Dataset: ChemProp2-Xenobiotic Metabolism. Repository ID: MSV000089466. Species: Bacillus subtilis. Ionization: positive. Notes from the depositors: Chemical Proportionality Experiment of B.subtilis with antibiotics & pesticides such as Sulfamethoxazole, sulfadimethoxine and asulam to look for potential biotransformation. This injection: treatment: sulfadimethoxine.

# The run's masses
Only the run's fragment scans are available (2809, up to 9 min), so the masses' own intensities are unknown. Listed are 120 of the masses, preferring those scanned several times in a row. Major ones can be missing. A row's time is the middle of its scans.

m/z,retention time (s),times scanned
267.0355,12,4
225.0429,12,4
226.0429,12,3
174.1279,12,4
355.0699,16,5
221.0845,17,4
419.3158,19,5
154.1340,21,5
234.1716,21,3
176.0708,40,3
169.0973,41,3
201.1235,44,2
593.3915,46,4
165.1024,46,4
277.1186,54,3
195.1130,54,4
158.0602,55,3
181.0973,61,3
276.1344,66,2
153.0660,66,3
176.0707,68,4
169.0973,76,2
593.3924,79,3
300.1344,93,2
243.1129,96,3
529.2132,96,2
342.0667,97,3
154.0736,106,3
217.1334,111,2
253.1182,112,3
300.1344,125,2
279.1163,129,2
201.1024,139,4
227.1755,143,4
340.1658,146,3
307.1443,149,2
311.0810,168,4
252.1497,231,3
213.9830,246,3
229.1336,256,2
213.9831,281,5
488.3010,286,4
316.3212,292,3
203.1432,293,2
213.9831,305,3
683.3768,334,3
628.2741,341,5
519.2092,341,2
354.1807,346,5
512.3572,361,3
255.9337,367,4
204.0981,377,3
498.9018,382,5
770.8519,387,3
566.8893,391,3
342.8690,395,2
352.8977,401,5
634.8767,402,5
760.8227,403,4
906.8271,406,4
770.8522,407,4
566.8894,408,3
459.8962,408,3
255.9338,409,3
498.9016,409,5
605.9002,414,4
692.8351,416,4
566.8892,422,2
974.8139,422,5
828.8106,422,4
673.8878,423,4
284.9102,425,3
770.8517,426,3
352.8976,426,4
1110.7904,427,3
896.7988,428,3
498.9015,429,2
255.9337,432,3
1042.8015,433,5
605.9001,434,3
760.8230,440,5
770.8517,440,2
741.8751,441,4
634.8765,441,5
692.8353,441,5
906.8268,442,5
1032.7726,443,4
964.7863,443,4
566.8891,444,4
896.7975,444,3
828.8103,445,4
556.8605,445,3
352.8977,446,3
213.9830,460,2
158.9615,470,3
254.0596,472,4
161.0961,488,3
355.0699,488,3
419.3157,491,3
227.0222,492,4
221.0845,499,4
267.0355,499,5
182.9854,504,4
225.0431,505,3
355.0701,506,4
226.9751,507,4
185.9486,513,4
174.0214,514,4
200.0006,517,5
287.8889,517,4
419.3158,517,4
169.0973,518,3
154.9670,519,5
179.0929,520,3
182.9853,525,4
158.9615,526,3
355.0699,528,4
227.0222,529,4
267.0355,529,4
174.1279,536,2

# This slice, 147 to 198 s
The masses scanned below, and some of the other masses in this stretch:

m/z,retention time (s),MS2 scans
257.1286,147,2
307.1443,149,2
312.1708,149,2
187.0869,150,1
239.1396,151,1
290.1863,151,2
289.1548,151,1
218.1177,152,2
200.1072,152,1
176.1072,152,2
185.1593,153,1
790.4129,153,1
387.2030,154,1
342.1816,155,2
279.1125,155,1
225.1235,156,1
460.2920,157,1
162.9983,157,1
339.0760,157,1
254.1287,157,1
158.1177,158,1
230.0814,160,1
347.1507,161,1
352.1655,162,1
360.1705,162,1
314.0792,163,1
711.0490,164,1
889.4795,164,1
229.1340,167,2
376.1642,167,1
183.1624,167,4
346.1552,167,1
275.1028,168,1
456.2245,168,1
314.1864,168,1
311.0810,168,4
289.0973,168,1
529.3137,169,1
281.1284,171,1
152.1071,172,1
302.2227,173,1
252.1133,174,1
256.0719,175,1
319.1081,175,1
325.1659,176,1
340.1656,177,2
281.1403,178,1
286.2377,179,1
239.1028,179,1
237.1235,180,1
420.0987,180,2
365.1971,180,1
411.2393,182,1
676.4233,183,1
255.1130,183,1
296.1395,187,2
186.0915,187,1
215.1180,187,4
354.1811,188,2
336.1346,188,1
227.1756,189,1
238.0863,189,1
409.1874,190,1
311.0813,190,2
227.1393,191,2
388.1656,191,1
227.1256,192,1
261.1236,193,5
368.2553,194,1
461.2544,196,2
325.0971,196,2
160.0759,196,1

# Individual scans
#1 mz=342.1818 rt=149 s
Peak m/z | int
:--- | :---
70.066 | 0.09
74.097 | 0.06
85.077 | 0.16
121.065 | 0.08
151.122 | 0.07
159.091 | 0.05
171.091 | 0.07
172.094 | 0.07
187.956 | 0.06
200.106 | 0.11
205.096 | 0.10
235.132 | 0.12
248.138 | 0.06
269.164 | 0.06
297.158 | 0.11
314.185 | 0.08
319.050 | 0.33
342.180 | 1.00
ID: The ion is C19H24N3O3+. A better scan would help confirm this.

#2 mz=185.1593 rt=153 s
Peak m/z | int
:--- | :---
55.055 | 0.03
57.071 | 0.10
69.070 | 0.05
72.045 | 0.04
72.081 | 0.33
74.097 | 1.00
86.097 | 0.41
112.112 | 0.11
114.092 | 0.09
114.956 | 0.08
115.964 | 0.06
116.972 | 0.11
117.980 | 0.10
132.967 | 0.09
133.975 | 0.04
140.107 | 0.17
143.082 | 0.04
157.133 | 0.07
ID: Unknown.

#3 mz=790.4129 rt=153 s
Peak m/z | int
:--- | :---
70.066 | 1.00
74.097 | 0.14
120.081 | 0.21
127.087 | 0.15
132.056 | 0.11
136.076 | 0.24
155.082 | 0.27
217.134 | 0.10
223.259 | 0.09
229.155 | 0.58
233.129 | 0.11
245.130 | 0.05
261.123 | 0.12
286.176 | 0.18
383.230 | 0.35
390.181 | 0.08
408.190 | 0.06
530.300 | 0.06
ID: Tentatively CCC(C)C(NC(=O)C1CCCN1C(=O)CNC(=O)C1CCCN1C(=O)C(Cc1ccccc1)NC(=O)C1CCCN1C(=O)C(N)Cc1ccc(O)cc1)C(=O)O or a related isomer (C41H55N7O9, [M+H]+).
Peak formulas, by exact mass: 390.181 = C23H24N3O3+; 383.230 = C18H31N4O5+; 261.123 = C14H17N2O3+; 233.129 = C13H17N2O2+; 229.155 = C11H21N2O3+; 217.134 = C13H17N2O+; 155.082 = C7H11N2O2+; 136.076 = C8H10NO+; 132.056 = C7H6N3+; 127.087 = C6H11N2O+; 120.081 = C8H10N+; 74.097 = C4H12N+; 70.066 = C4H8N+

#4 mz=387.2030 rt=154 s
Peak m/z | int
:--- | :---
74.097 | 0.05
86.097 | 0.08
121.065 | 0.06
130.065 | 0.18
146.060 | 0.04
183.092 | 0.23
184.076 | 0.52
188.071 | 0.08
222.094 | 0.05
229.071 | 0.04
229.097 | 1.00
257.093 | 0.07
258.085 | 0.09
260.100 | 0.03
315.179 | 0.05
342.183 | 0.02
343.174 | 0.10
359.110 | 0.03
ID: Small ions: 130.065 C9H8N+, 121.065 C8H9O+, 86.097 C5H12N+. Tentative formulas, best first: C20H27N4O4+, score 0.49.

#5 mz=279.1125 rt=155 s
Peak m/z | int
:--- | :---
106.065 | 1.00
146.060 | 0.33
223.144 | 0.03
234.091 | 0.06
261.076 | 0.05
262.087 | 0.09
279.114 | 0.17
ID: Ion C17H15N2O2+, likely [M+H]+ of C17H14N2O2; structure open.
Peak formulas, by exact mass: 279.114 = precursor; 262.087 = C17H12NO2+ (NH3 lost); 234.091 = C16H12NO+ (CH3NO lost); 146.060 = C9H8NO+ (C8H7NO lost); 106.065 = C7H8N+ (C10H7NO2 lost)

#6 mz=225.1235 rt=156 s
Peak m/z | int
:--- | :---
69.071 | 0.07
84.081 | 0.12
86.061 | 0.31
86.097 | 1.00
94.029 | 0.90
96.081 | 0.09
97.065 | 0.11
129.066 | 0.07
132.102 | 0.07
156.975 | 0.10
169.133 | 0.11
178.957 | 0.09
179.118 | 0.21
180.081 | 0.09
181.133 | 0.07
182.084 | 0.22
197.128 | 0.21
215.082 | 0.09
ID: Ion C11H17N2O3+, likely [M+H]+ of C11H16N2O3; structure open. Likely class: Carboxylic acids and derivatives.
Peak formulas, by exact mass: 197.128 = C10H17N2O2+ (CO lost); 181.133 = C10H17N2O+ (CO2 lost); 179.118 = C10H15N2O+ (CH2O2 lost); 169.133 = C9H17N2O+ (C2O2 lost); 132.102 = C6H14NO2+ (C5H3NO lost); 129.066 = C5H9N2O2+ (C6H8O lost); 97.065 = C6H9O+ (C5H8N2O2 lost); 96.081 = C6H10N+ (C5H7NO3 lost); 94.029 = C5H4NO+ (C6H13NO2 lost); 86.097 = C5H12N+ (C6H5NO3 lost); 86.061 = C4H8NO+ (C7H9NO2 lost); 84.081 = C5H10N+ (C6H7NO3 lost); 69.071 = C5H9+ (C6H8N2O3 lost)
Ranked candidates for C11H16N2O3 [M+H]+: 3-methyl-2-(1H-pyrrole-2-carbonylamino)pentanoic acid, CCC(C)C(NC(=O)c1ccc[nH]1)C(=O)O: 18%; none of these: 82%

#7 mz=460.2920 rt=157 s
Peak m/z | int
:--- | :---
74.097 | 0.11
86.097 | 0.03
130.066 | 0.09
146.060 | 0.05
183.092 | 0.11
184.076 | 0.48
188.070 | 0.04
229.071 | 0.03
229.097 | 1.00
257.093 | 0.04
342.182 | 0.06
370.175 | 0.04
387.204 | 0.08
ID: Small ions: 130.066 C9H8N+.

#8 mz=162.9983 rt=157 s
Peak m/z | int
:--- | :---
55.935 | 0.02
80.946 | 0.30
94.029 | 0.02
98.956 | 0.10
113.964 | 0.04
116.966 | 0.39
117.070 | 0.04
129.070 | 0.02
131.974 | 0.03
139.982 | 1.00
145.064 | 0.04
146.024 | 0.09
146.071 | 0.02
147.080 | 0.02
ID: Reads as inorganic or metal-containing ion.

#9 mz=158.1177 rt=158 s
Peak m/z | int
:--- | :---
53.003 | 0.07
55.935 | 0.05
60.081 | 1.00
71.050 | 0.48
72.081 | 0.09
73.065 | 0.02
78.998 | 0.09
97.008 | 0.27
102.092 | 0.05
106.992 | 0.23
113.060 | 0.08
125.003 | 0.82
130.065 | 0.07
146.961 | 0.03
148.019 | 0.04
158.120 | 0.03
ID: Ion formula probably C8H16NO2+.
Peak formulas, by exact mass: 158.120 = precursor; 113.060 = C6H9O2+ (C2H7N lost); 102.092 = C5H12NO+ (C3H4O lost); 72.081 = C4H10N+ (C4H6O2 lost); 71.050 = C4H7O+ (C4H9NO lost); 60.081 = C3H10N+ (C5H6O2 lost); 53.003 = C3HO+

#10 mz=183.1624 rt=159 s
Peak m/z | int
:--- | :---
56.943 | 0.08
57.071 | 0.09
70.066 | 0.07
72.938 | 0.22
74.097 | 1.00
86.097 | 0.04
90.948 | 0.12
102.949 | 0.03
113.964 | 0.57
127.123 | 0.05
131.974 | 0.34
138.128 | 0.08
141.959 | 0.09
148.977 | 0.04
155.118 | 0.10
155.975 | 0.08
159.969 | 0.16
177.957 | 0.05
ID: Small ions: 138.128 C9H16N+, 127.123 C7H15N2+.

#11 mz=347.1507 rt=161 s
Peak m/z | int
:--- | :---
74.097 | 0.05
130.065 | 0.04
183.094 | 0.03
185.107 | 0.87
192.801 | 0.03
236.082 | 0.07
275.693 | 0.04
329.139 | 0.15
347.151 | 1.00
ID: Ion formula probably C20H19N4O2+.
Peak formulas, by exact mass: 347.151 = precursor; 236.082 = C14H10N3O+ (C6H9NO lost); 185.107 = C12H13N2+ (C8H6N2O2 lost); 130.065 = C9H8N+

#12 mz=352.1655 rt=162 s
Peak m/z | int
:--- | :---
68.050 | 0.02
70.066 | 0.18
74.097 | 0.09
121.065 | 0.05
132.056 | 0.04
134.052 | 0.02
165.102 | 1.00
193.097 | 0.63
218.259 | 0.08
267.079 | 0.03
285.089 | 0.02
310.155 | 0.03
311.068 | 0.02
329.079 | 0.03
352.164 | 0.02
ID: Ion formula probably C20H22N3O3+. This ion alone may not settle the call.
Peak formulas, by exact mass: 352.164 = precursor; 193.097 = C10H13N2O2+ (C10H9NO lost); 165.102 = C9H13N2O+ (C11H9NO2 lost); 121.065 = C8H9O+; 74.097 = C4H12N+; 70.066 = C4H8N+

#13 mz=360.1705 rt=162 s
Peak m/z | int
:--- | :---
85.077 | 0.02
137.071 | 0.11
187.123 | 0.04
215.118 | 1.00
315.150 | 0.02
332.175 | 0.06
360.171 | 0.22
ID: Ion C22H22N3O2+, likely [M+H]+ of C22H21N3O2; structure open.
Peak formulas, by exact mass: 360.171 = precursor; 332.175 = C21H22N3O+ (CO lost); 215.118 = C13H15N2O+ (C9H7NO lost); 137.071 = C7H9N2O+

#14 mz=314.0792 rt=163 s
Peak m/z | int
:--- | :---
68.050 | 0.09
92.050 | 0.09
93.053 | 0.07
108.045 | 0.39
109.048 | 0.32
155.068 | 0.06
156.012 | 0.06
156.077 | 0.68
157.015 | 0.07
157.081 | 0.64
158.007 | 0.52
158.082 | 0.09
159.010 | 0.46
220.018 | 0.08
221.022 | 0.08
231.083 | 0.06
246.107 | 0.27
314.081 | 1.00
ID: Small ions: 156.077 C6H10N3O2+, 108.045 C6H6NO+, 92.050 C6H6N+.

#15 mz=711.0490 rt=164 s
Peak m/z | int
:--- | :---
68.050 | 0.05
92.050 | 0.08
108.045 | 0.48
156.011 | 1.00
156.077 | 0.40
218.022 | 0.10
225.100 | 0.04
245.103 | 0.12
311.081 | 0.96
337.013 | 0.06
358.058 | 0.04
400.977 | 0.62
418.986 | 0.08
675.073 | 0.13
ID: Mass differences fit HCl to 675.073. Small ions: 156.077 C6H10N3O2+, 108.045 C6H6NO+, 92.050 C6H6N+.

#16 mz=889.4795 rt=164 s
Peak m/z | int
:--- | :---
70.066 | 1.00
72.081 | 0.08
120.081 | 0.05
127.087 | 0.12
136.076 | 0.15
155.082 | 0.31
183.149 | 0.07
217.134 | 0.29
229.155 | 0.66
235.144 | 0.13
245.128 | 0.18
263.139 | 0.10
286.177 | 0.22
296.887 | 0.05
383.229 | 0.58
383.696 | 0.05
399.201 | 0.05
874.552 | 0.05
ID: Tentatively CCC(C)C(NC(=O)C1CCCN1C(=O)CNC(=O)C1CCCN1C(=O)C(Cc1ccccc1)NC(=O)C1CCCN1C(=O)C(Cc1ccc(O)cc1)NC(=O)C(N)C(C)C)C(=O)O or a related isomer (C46H64N8O10, [M+H]+). Likely class: Carboxylic acids and derivatives.
Peak formulas, by exact mass: 286.177 = C13H24N3O4+; 263.139 = C14H19N2O3+; 245.128 = C14H17N2O2+; 235.144 = C13H19N2O2+; 229.155 = C11H21N2O3+; 217.134 = C13H17N2O+; 183.149 = C10H19N2O+; 155.082 = C7H11N2O2+; 136.076 = C8H10NO+; 127.087 = C6H11N2O+; 120.081 = C8H10N+; 72.081 = C4H10N+; 70.066 = C4H8N+
Ranked candidates for C46H64N8O10 [M+H]+: CCC(C)C(NC(=O)C1CCCN1C(=O)CNC(=O)C1CCCN1C(=O)C(Cc1ccccc1)NC(=O)C1CCCN1C(=O)C(Cc1ccc(O)cc1)NC(=O)C(N)C(C)C)C(=O)O: 23%; CCC(C)C(NC(=O)C1CCCN1C(=O)CNC(=O)C1CCCN1C(=O)C(Cc1ccccc1)NC(=O)C1CCCN1C(=O)C(NC(=O)C(N)Cc1ccc(O)cc1)C(C)C)C(=O)O (in silico): 3%; none of these: 74%

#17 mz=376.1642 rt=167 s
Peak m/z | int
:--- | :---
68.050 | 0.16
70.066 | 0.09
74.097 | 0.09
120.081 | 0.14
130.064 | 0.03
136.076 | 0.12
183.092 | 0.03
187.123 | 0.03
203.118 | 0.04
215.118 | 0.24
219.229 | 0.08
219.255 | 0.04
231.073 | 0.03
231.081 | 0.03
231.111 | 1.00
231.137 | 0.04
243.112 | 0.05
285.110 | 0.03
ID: Ion formula probably C20H23N3NaO3+. This ion alone may not settle the call.
Peak formulas, by exact mass: 231.111 = C11H16N2NaO2+ (C9H7NO lost); 215.118 = C13H15N2O+ (C7H8NNaO2 lost); 136.076 = C8H10NO+; 120.081 = C8H10N+; 74.097 = C4H12N+; 70.066 = C4H8N+; 68.050 = C4H6N+

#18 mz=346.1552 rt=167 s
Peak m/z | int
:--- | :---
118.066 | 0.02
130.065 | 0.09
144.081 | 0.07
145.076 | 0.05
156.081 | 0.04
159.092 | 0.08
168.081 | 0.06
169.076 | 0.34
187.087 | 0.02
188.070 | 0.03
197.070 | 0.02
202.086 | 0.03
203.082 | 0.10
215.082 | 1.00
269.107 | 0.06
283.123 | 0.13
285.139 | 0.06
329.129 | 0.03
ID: [M+H]+ of C21H19N3O2; best candidate, uncertain: O=C(O)C1Cc2c([nH]c3ccccc23)C(Cc2c[nH]c3ccccc23)N1. Likely class: Harmala alkaloids.
Peak formulas, by exact mass: 285.139 = C20H17N2+ (CH3NO2 lost); 283.123 = C20H15N2+ (CH5NO2 lost); 269.107 = C19H13N2+ (C2H7NO2 lost); 215.082 = C12H11N2O2+ (C9H9N lost); 203.082 = C11H11N2O2+ (C10H9N lost); 169.076 = C11H9N2+ (C10H11NO2 lost); 168.081 = C12H10N+ (C9H10N2O2 lost); 159.092 = C10H11N2+ (C11H9NO2 lost); 145.076 = C9H9N2+; 144.081 = C10H10N+; 130.065 = C9H8N+
Ranked candidates for C21H19N3O2 [M+H]+: O=C(O)C1Cc2c([nH]c3ccccc23)C(Cc2c[nH]c3ccccc23)N1: 64%; O=C(O)C1Cc2c([nH]c3ccccc23)C(Cc2cc3ccccc3[nH]2)N1: 4%; none of these: 32%

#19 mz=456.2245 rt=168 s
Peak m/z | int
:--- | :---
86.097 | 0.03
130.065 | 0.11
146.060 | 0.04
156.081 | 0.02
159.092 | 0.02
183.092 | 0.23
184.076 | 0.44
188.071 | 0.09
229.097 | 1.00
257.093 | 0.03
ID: Small ions: 130.065 C9H8N+.

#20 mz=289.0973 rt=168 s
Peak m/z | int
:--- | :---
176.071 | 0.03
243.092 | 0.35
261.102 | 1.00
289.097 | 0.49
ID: [M+H]+ of C18H12N2O2; best candidate, uncertain: 1-phenyl-9H-pyrido[3,4-b]indole-3-carboxylic acid, O=C(O)c1cc2c([nH]c3ccccc32)c(-c2ccccc2)n1.
Peak formulas, by exact mass: 289.097 = precursor; 261.102 = C17H13N2O+ (CO lost); 243.092 = C17H11N2+ (CH2O2 lost)
Ranked candidates for C18H12N2O2 [M+H]+: 1-phenyl-9H-pyrido[3,4-b]indole-3-carboxylic acid, O=C(O)c1cc2c([nH]c3ccccc32)c(-c2ccccc2)n1: 51%; none of these: 49%

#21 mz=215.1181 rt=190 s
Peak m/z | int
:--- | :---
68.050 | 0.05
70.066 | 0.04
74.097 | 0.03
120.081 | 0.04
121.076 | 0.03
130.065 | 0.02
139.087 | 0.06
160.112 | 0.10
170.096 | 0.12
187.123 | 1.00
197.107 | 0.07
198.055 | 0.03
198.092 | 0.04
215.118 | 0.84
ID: The ion is C13H15N2O+.
Peak formulas, by exact mass: 215.118 = precursor; 197.107 = C13H13N2+ (H2O lost); 187.123 = C12H15N2+ (CO lost); 170.096 = C12H12N+ (CH3NO lost); 160.112 = C11H14N+ (C2HNO lost); 139.087 = C7H11N2O+ (C6H4 lost); 120.081 = C8H10N+ (C5H5NO lost); 70.066 = C4H8N+ (C9H7NO lost); 68.050 = C4H6N+ (C9H9NO lost)

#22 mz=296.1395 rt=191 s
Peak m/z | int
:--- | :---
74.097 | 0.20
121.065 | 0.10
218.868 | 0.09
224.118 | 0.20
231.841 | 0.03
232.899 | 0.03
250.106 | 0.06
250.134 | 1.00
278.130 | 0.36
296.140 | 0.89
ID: Ion C17H18N3O2+, likely [M+H]+ of C17H17N3O2; structure open.
Peak formulas, by exact mass: 296.140 = precursor; 278.130 = C17H16N3O+ (H2O lost); 250.134 = C16H16N3+ (CH2O2 lost); 224.118 = C14H14N3+ (C3H4O2 lost); 121.065 = C8H9O+ (C9H9N3O lost)

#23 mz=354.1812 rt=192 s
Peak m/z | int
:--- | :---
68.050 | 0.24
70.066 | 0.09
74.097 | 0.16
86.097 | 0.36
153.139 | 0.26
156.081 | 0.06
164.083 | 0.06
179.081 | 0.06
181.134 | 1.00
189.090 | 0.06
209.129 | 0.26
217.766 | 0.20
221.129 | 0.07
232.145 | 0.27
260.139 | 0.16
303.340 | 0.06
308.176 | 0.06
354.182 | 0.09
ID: Ion C20H24N3O3+, likely [M+H]+ of C20H23N3O3; structure open.
Peak formulas, by exact mass: 354.182 = precursor; 308.176 = C19H22N3O+ (CH2O2 lost); 260.139 = C14H18N3O2+ (C6H6O lost); 232.145 = C13H18N3O+ (C7H6O2 lost); 221.129 = C12H17N2O2+ (C8H7NO lost); 209.129 = C11H17N2O2+ (C9H7NO lost); 181.134 = C10H17N2O+ (C10H7NO2 lost); 164.083 = C8H10N3O+ (C12H14O2 lost); 156.081 = C11H10N+ (C9H14N2O3 lost); 153.139 = C9H17N2+; 86.097 = C5H12N+; 74.097 = C4H12N+; 70.066 = C4H8N+; 68.050 = C4H6N+

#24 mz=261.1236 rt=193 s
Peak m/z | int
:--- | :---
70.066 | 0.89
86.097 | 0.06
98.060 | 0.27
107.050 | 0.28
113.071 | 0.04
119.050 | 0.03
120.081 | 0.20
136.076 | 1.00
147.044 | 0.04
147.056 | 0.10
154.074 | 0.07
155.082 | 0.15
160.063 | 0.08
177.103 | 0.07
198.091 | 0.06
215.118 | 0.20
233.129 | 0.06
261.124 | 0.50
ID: C14H16N2O3, seen as [M+H]+. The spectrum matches cyclo(tyrosyl-prolyl), O=C1C(Cc2ccc(O)cc2)N=C(O)C2CCCN12 (MSI level 2). Compound class: Organic acids and derivatives / Carboxylic acids and derivatives.
Peak formulas, by exact mass: 261.124 = precursor; 233.129 = C13H17N2O2+ (CO lost); 155.082 = C7H11N2O2+ (C7H6O lost); 147.044 = C9H7O2+ (C5H10N2O lost); 136.076 = C8H10NO+ tyrosine immonium; 119.050 = C8H7O+ (C6H10N2O2 lost); 113.071 = C5H9N2O+ (C9H8O2 lost); 107.050 = C7H7O+ hydroxybenzyl; 98.060 = C5H8NO+ (C9H9NO2 lost); 70.066 = C4H8N+ pyrrolinium (proline/pyrrolidine immonium)

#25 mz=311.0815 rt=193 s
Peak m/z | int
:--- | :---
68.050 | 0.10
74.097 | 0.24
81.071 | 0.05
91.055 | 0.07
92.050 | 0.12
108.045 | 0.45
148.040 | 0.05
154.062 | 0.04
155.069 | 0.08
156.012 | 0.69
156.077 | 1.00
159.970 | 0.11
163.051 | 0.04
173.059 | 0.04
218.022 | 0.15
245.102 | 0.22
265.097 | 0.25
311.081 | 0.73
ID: Tentative: Sulfadimethoxine (C12H14N4O4S, [M+H]+), COc1cc(NS(=O)(=O)c2ccc(N)cc2)nc(OC)n1, or a close isomer. Ambiguous: Sulfadoxine (COc1ncnc(NS(=O)(=O)c2ccc(N)cc2)c1OC) fits too. Class: Benzene and substituted derivatives.
Peak formulas, by exact mass: 311.081 = precursor; 156.077 = C6H10N3O2+ (C6H5NO2S lost); 156.012 = C6H6NO2S+ (C6H9N3O2 lost); 154.062 = C6H8N3O2+ (C6H7NO2S lost); 108.045 = C6H6NO+; 92.050 = C6H6N+

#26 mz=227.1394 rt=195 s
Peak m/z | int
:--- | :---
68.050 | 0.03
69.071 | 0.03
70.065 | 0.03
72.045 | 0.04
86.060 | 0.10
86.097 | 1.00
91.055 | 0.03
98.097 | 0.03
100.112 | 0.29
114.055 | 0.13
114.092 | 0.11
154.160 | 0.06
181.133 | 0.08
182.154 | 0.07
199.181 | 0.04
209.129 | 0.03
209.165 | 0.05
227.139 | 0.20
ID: Ion C11H19N2O3+, likely [M+H]+ of C11H18N2O3; structure open. Likely class: Carboxylic acids and derivatives.
Peak formulas, by exact mass: 227.139 = precursor; 181.133 = C10H17N2O+ (CH2O2 lost); 114.092 = C6H12NO+ (C5H7NO2 lost); 114.055 = C5H8NO2+ (C6H11NO lost); 100.112 = C6H14N+ (C5H5NO3 lost); 86.097 = C5H12N+ (C6H7NO3 lost); 86.060 = C4H8NO+ (C7H11NO2 lost); 72.045 = C3H6NO+ (C8H13NO2 lost)
Ranked candidates for C11H18N2O3 [M+H]+: cyclo(L-Leu-L-4-Hyp), CC(C)CC1NC(=O)C2CC(O)CN2C1=O: 15%; CC(C)CC1NC(=O)C2C(O)CCN2C1=O: 11%; CCC(C)C1NC(=O)C2CC(O)CN2C1=O: 6%; CCC(C)C1NC(=O)C2C(O)CCN2C1=O: 4%; CC(C)CC1N=C(O)C2CCC(O)N2C1=O: 3%; none of these: 61%

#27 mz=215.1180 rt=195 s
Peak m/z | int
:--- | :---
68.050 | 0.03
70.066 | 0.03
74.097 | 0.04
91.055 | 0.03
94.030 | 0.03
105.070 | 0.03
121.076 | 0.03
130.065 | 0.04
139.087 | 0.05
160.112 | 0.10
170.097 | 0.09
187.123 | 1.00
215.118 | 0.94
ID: The ion is C13H15N2O+.
Peak formulas, by exact mass: 215.118 = precursor; 187.123 = C12H15N2+ (CO lost); 170.097 = C12H12N+ (CH3NO lost); 160.112 = C11H14N+ (C2HNO lost); 139.087 = C7H11N2O+ (C6H4 lost)

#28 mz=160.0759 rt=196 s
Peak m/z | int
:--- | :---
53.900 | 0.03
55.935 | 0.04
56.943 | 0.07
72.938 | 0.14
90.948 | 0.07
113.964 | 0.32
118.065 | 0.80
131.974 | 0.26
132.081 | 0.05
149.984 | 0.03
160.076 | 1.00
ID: Ion C10H10NO+, likely [M+H]+ of C10H9NO; structure open. Likely class: Indoles and derivatives.
Peak formulas, by exact mass: 160.076 = precursor; 132.081 = C9H10N+ (CO lost); 118.065 = C8H8N+ (C2H2O lost)
Ranked candidates for C10H9NO [M+H]+: 3-Acetylindole, CC(=O)c1c[nH]c2ccccc12: 15%; Indole-3-acetaldehyde, O=CCc1c[nH]c2ccccc12: 7%; none of these: 78%

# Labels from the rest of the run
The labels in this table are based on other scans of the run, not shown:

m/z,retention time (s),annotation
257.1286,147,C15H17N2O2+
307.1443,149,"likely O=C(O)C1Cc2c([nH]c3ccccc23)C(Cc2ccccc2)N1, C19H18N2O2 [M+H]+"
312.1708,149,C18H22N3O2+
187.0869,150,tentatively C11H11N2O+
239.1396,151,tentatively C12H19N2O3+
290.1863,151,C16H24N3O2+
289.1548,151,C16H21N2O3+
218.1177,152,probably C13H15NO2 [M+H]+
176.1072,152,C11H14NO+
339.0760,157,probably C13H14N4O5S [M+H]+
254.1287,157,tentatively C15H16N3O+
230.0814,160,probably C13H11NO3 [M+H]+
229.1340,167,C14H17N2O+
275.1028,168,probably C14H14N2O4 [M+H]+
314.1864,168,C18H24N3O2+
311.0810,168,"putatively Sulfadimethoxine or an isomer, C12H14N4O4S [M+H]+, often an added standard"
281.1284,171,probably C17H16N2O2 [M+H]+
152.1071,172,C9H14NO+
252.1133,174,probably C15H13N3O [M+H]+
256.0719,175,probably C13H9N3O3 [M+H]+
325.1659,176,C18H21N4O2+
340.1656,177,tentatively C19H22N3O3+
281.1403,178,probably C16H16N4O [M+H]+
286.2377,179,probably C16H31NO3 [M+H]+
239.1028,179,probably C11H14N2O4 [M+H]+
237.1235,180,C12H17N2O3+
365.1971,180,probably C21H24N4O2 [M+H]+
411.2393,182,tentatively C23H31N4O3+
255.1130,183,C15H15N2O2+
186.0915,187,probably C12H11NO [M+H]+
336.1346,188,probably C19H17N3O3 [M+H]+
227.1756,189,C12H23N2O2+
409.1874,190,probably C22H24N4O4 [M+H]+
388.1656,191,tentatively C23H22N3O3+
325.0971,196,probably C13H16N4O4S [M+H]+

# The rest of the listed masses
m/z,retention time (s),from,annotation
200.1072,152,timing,probably [M+H-H2O]+ of the molecule that gives 218.1177 (C13H15NO2)
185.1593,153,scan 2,unknown
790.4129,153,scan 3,"tentatively CCC(C)C(NC(=O)C1CCCN1C(=O)CNC(=O)C1CCCN1C(=O)C(Cc1ccccc1)NC(=O)C1CCCN1C(=O)C(N)Cc1ccc(O)cc1)C(=O)O or an isomer, C41H55N7O9 [M+H]+"
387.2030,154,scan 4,unknown
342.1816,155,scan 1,probably C19H24N3O3+
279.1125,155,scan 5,probably C17H14N2O2 [M+H]+
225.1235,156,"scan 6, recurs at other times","probably C11H16N2O3 [M+H]+ (perhaps background, or a peak's tail)"
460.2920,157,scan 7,unknown
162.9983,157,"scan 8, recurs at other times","probably an inorganic or metal-containing ion (perhaps background, or a peak's tail)"
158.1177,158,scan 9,tentatively C8H16NO2+
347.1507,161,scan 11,tentatively C20H19N4O2+
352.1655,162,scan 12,tentatively C20H22N3O3+
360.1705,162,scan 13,probably C22H21N3O2 [M+H]+
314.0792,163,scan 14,unknown
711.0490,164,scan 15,unknown
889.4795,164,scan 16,"tentatively CCC(C)C(NC(=O)C1CCCN1C(=O)CNC(=O)C1CCCN1C(=O)C(Cc1ccccc1)NC(=O)C1CCCN1C(=O)C(Cc1ccc(O)cc1)NC(=O)C(N)C(C)C)C(=O)O or an isomer, C46H64N8O10 [M+H]+"
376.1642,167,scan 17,tentatively C20H23N3NaO3+
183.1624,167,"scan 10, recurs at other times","unknown (perhaps background, or a peak's tail)"
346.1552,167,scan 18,"tentatively O=C(O)C1Cc2c([nH]c3ccccc23)C(Cc2c[nH]c3ccccc23)N1, C21H19N3O2 [M+H]+"
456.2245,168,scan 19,unknown
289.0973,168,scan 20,"tentatively 1-phenyl-9H-pyrido[3,4-b]indole-3-carboxylic acid, C18H12N2O2 [M+H]+"
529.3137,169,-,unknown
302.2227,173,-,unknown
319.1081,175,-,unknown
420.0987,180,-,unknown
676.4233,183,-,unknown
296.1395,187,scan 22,probably C17H17N3O2 [M+H]+
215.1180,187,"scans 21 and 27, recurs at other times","C13H15N2O+ (perhaps background, or a peak's tail)"
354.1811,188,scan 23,probably C20H23N3O3 [M+H]+
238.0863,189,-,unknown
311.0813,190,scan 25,"tentatively Sulfadimethoxine or an isomer, C12H14N4O4S [M+H]+, often an added standard"
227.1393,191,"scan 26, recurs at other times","probably C11H18N2O3 [M+H]+ (perhaps background, or a peak's tail)"
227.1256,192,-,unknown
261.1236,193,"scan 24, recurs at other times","putatively cyclo(tyrosyl-prolyl), C14H16N2O3 [M+H]+ (perhaps background, or a peak's tail)"
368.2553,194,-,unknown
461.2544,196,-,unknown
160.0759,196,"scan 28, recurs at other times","probably C10H9NO [M+H]+ (perhaps background, or a peak's tail)"

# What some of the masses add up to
- At 152 s, 2 masses probably come from one molecule, C13H15NO2: 218.1177 [M+H]+ and 200.1072 [M+H-H2O]+.